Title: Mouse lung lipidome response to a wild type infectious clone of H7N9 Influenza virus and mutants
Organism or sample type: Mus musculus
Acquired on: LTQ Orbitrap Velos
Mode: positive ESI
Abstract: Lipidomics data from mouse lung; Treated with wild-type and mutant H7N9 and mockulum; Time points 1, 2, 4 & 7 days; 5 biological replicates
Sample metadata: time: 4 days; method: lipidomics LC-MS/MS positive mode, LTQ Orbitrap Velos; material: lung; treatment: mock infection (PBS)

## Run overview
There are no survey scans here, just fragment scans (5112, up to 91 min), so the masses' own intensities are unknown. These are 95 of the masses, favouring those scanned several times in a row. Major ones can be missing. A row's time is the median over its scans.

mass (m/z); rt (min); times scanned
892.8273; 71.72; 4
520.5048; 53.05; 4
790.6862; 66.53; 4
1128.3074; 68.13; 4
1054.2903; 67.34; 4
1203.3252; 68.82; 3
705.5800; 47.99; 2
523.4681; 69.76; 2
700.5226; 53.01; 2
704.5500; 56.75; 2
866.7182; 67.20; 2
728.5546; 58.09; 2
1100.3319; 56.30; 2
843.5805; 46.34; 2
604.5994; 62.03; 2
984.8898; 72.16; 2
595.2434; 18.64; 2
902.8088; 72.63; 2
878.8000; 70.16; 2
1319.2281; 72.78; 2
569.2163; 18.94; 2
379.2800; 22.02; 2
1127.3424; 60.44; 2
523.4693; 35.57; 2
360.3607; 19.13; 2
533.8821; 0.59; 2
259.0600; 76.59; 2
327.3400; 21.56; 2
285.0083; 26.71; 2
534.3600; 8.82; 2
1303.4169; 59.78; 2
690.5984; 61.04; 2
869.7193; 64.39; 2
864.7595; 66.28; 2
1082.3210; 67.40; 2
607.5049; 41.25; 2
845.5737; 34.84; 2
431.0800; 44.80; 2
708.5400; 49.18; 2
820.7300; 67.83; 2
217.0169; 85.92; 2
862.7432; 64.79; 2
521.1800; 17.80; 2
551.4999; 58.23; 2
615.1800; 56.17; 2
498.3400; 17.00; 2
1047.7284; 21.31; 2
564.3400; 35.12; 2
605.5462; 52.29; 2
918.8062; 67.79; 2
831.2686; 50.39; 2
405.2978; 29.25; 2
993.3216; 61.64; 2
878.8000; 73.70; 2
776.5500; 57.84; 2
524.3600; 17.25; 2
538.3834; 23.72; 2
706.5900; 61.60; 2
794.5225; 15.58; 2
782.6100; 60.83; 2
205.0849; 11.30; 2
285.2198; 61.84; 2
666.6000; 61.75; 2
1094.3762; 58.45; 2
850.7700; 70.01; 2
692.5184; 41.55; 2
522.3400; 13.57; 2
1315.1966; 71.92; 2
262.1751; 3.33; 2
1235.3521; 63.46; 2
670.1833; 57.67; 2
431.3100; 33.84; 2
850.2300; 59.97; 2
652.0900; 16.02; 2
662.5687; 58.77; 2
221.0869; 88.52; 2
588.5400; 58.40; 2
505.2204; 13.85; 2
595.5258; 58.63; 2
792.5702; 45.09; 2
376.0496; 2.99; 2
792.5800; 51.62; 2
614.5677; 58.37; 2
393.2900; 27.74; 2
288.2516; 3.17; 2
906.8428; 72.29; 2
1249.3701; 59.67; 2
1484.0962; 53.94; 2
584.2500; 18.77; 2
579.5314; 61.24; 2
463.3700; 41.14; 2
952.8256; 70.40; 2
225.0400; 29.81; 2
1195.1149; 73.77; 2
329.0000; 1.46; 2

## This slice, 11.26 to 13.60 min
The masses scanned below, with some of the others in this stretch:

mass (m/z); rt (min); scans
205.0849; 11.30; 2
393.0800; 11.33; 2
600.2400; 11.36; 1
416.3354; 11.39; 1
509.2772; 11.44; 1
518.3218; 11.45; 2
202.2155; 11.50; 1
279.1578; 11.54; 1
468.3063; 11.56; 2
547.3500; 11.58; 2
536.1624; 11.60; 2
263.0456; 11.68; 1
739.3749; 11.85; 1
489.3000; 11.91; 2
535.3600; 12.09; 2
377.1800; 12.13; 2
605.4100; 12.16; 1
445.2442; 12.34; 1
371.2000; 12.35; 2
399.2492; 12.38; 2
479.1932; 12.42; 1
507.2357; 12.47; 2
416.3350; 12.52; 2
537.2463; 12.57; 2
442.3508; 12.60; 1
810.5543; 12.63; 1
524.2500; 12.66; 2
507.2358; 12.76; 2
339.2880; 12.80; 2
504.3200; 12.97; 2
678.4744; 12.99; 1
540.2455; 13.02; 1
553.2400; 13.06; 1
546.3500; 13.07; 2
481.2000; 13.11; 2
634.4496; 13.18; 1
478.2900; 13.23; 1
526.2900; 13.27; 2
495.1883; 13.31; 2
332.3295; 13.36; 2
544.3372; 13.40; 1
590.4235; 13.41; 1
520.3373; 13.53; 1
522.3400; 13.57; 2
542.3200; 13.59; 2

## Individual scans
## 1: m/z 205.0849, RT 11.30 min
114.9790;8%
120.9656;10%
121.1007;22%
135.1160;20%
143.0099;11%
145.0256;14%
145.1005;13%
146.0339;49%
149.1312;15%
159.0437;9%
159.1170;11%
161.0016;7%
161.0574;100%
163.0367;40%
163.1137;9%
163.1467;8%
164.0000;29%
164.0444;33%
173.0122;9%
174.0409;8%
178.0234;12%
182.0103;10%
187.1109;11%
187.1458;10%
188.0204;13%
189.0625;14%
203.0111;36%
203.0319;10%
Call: Tentative composition C12H13O3+. This spectrum alone may not be enough to confirm it.

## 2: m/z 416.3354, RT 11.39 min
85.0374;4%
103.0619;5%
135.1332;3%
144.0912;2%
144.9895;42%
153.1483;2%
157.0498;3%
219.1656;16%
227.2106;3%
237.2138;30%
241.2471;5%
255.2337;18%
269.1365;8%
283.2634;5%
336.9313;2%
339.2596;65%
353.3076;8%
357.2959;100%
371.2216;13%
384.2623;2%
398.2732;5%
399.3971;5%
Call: Tentative composition C23H46NO5+. A better scan would help confirm this. Some main peaks are unassigned, so the spectrum may be mixed.

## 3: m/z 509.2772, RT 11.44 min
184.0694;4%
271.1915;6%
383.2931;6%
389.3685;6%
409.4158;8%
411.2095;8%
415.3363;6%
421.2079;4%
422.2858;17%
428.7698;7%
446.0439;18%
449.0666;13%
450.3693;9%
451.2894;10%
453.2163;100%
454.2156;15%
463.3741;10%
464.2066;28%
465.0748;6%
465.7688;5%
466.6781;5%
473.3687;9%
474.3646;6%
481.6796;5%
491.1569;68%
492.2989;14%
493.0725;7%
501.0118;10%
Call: Tentative composition C29H43NaO4P+. Another ion of the same compound would help confirm this.

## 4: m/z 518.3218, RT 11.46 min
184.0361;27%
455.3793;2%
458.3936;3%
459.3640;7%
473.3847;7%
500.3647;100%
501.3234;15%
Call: Composition C26H49NO7P+; not identified further. A better scan would help confirm this. Some main peaks are unassigned, so the spectrum may be mixed.

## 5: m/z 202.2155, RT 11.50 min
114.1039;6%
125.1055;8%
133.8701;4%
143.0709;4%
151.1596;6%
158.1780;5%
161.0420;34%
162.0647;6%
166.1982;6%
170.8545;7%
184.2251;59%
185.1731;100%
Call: Tentative composition C12H28NO+. Some main peaks are unassigned, so the spectrum may be mixed.

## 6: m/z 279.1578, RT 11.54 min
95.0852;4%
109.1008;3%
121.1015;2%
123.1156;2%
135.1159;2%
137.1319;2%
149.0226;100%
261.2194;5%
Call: Likely formula C16H22O4 ([M+H]+, ion C16H23O4+). (p = 0.98).
Peak assignments:
149.0226 C8H5O3+

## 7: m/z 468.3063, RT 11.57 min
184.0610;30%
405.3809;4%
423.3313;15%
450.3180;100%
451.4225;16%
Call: Composition C22H47NO7P+; not identified further. Some main peaks are unassigned, so the spectrum may be mixed.

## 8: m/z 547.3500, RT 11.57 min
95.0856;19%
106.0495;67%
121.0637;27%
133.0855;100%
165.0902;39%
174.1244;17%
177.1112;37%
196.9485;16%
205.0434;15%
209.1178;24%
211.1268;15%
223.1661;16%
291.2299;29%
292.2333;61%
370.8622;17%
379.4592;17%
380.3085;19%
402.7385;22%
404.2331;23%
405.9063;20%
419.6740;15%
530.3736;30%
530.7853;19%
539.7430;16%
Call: Low-mass fragments fit 133.0855 C6H13O3+, 106.0495 C3H8NO3+, 95.0856 C7H11+. Tentative formulas, best first: C34H47N2O4+ 0.12.

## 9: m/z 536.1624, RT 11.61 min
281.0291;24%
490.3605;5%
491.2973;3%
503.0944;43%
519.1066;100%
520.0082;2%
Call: Likely siloxane background ion. A better scan would help confirm this. (p = 0.93)

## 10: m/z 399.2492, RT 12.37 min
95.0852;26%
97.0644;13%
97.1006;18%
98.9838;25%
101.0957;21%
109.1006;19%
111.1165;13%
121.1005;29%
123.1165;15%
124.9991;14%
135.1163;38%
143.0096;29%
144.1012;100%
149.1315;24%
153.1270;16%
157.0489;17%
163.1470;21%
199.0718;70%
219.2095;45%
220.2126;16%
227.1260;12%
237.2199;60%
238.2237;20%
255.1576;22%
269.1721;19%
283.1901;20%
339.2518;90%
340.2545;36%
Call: Tentative composition C18H40O7P+. (p = 0.80).
Peak assignments:
95.0852 C7H11+
97.0644 C6H9O+
97.1006 C7H13+
98.9838 H4O4P+
101.0957 C6H13O+
109.1006 C8H13+
111.1165 C8H15+
121.1005 C9H13+
123.1165 C9H15+
124.9991 C2H6O4P+
135.1163 C10H15+
143.0096 C2H8O5P+
149.1315 C11H17+
153.1270 C10H17O+
157.0489 C7H9O4+
163.1470 C12H19+
199.0718 C6H16O5P+
219.2095 C16H27+
237.2199 C16H29O+
283.1901 C16H27O4+

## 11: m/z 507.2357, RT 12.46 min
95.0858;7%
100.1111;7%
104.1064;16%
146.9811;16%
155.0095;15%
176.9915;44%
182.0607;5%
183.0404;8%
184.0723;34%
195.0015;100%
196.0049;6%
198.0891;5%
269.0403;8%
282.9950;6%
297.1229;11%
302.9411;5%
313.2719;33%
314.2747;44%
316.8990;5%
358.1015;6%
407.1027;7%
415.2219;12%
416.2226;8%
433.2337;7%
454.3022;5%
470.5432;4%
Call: Low-mass fragments fit 104.1064 C5H14NO+, 100.1111 C6H14N+, 95.0858 C7H11+.

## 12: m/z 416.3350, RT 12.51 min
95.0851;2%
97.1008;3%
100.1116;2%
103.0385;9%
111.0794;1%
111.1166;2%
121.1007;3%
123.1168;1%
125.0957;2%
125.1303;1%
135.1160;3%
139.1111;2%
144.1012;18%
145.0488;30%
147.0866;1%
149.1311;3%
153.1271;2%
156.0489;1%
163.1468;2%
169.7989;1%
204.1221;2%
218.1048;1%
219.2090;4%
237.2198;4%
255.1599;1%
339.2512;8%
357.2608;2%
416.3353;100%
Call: Probably CAR 16:0;O, C23H45NO5, as [M+H]+. (p = 0.80).
Peak assignments:
95.0851 C7H11+
97.1008 C7H13+
100.1116 C6H14N+
103.0385 C4H7O3+
111.1166 C8H15+
121.1007 C9H13+
123.1168 C9H15+
125.0957 C8H13O+
135.1160 C10H15+
139.1111 C9H15O+
144.1012 C7H14NO2+
145.0488 C6H9O4+
149.1311 C11H17+
153.1271 C10H17O+
163.1468 C12H19+
204.1221 C9H18NO4+
219.2090 C16H27+
237.2198 C16H29O+
339.2512 C20H35O4+
357.2608 C20H37O5+ (C3H9N lost)
416.3353 C23H46NO5+ precursor

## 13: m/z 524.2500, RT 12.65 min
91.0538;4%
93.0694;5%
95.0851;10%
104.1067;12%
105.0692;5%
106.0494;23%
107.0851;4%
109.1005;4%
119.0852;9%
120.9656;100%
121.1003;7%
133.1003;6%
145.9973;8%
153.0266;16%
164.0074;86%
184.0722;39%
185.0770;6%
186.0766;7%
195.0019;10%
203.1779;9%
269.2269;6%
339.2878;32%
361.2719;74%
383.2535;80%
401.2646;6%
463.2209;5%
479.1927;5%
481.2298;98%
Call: Low-mass fragments fit 133.1003 C10H13+, 121.1003 C9H13+, 119.0852 C9H11+, 106.0494 C3H8NO3+, 104.1067 C5H14NO+, 95.0851 C7H11+.

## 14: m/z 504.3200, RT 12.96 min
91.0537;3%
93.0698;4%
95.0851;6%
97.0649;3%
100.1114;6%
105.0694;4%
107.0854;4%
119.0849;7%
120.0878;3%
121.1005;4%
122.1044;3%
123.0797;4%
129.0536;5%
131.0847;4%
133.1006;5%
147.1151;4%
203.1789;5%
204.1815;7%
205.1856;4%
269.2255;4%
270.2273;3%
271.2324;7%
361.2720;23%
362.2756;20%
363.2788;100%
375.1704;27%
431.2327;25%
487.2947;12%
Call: Tentative composition C29H47NO4P+. (p = 0.67).
Peak assignments:
93.0698 C7H9+
95.0851 C7H11+
105.0694 C8H9+
119.0849 C9H11+
133.1006 C10H13+
203.1789 C15H23+
375.1704 C21H28O4P+
431.2327 C25H36O4P+ (C4H11N lost)
487.2947 C29H44O4P+ (NH3 lost)
Ranked candidates for C29H43O4P [M+NH4]+:
CC(C)(C)c1cc2c(c(C(C)(C)C)c1)OP(=O)(O)Oc1c(cc(C(C)(C)C)cc1C(C)(C)C)C2: 0.28
COP1(=O)Oc2c(cc(C(C)(C)C)cc2C(C)(C)C)-c2cc(C(C)(C)C)cc(C(C)(C)C)c2O1: 0.04
something else: 0.68

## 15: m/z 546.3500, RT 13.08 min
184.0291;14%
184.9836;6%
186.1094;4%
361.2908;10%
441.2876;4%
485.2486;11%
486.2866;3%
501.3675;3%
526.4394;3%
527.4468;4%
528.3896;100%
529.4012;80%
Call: Tentative composition C28H53NO7P+. A better scan would help confirm this. Some main peaks are unassigned, so the spectrum may be mixed.

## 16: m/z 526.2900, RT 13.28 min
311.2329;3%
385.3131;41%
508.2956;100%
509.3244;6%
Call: Composition C27H45NO7P+; not identified further. A better scan would help confirm this. Some main peaks are unassigned, so the spectrum may be mixed.

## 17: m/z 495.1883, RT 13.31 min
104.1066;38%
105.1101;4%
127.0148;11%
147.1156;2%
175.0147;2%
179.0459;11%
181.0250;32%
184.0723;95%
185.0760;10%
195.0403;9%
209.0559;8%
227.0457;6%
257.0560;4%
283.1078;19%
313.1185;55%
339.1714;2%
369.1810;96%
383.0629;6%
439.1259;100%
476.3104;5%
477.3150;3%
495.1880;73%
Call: Mass differences fit C4H8 to 439.1259. Low-mass fragments fit 104.1066 C5H14NO+.

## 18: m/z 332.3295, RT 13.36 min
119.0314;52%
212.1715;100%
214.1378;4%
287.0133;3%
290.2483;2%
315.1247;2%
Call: Composition C23H42N+; not identified further. A better scan would help confirm this. Some main peaks are unassigned, so the spectrum may be mixed.

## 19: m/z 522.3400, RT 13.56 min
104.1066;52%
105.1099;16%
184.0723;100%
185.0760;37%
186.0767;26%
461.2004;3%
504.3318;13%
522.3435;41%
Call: Mass differences fit H2O to 504.3318. Low-mass fragments fit 104.1066 C5H14NO+.

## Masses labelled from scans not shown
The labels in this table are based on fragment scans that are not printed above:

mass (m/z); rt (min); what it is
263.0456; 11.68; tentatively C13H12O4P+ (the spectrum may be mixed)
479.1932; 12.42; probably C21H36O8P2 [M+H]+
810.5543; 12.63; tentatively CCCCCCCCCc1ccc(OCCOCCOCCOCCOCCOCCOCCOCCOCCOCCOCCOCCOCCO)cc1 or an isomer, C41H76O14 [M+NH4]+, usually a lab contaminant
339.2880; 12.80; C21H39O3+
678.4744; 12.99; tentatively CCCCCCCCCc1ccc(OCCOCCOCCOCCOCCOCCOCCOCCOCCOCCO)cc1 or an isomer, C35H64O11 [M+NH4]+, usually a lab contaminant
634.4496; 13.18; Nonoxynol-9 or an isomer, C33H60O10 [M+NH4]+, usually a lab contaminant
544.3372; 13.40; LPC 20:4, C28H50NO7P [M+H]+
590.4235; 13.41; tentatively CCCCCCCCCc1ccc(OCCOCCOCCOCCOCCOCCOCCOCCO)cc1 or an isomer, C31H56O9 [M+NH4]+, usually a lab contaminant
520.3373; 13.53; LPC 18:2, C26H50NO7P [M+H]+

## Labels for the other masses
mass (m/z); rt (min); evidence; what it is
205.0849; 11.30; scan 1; tentatively C12H13O3+
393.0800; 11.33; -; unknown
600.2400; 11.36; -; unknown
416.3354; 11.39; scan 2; tentatively C23H46NO5+ (the spectrum may be mixed)
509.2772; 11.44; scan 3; tentatively C29H43NaO4P+
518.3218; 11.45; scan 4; probably C26H49NO7P+ (the spectrum may be mixed)
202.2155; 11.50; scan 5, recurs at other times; tentatively C12H28NO+ (the spectrum may be mixed) (perhaps background, or a peak's tail)
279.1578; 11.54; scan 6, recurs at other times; probably C16H22O4 [M+H]+ (perhaps background, or a peak's tail)
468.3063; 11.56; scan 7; probably C22H47NO7P+ (the spectrum may be mixed)
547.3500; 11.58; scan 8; unknown
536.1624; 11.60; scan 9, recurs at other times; probably a siloxane background ion (perhaps background, or a peak's tail)
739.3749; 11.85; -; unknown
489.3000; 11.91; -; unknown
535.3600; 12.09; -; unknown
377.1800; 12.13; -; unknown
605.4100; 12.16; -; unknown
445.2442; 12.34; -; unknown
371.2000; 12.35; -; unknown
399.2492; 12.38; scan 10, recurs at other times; tentatively C18H40O7P+ (perhaps background, or a peak's tail)
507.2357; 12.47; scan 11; unknown
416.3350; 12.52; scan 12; likely CAR 16:0;O, C23H45NO5 [M+H]+
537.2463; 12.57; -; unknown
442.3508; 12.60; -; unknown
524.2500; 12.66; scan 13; unknown
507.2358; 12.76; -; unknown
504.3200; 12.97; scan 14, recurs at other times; tentatively C29H47NO4P+ (perhaps background, or a peak's tail)
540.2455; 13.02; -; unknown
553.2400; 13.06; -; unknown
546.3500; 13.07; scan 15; tentatively C28H53NO7P+ (the spectrum may be mixed)
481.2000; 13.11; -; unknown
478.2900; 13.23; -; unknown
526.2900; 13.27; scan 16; probably C27H45NO7P+ (the spectrum may be mixed)
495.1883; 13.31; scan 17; unknown
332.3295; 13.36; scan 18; probably C23H42N+ (the spectrum may be mixed)
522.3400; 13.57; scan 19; unknown
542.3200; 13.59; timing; probably [M+Na]+ of the molecule that gives 520.3373 (LPC 18:2)

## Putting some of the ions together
- At 13.53 min, 2 masses probably come from one molecule, LPC 18:2 (C26H50NO7P): 520.3373 [M+H]+ and 542.3200 [M+Na]+.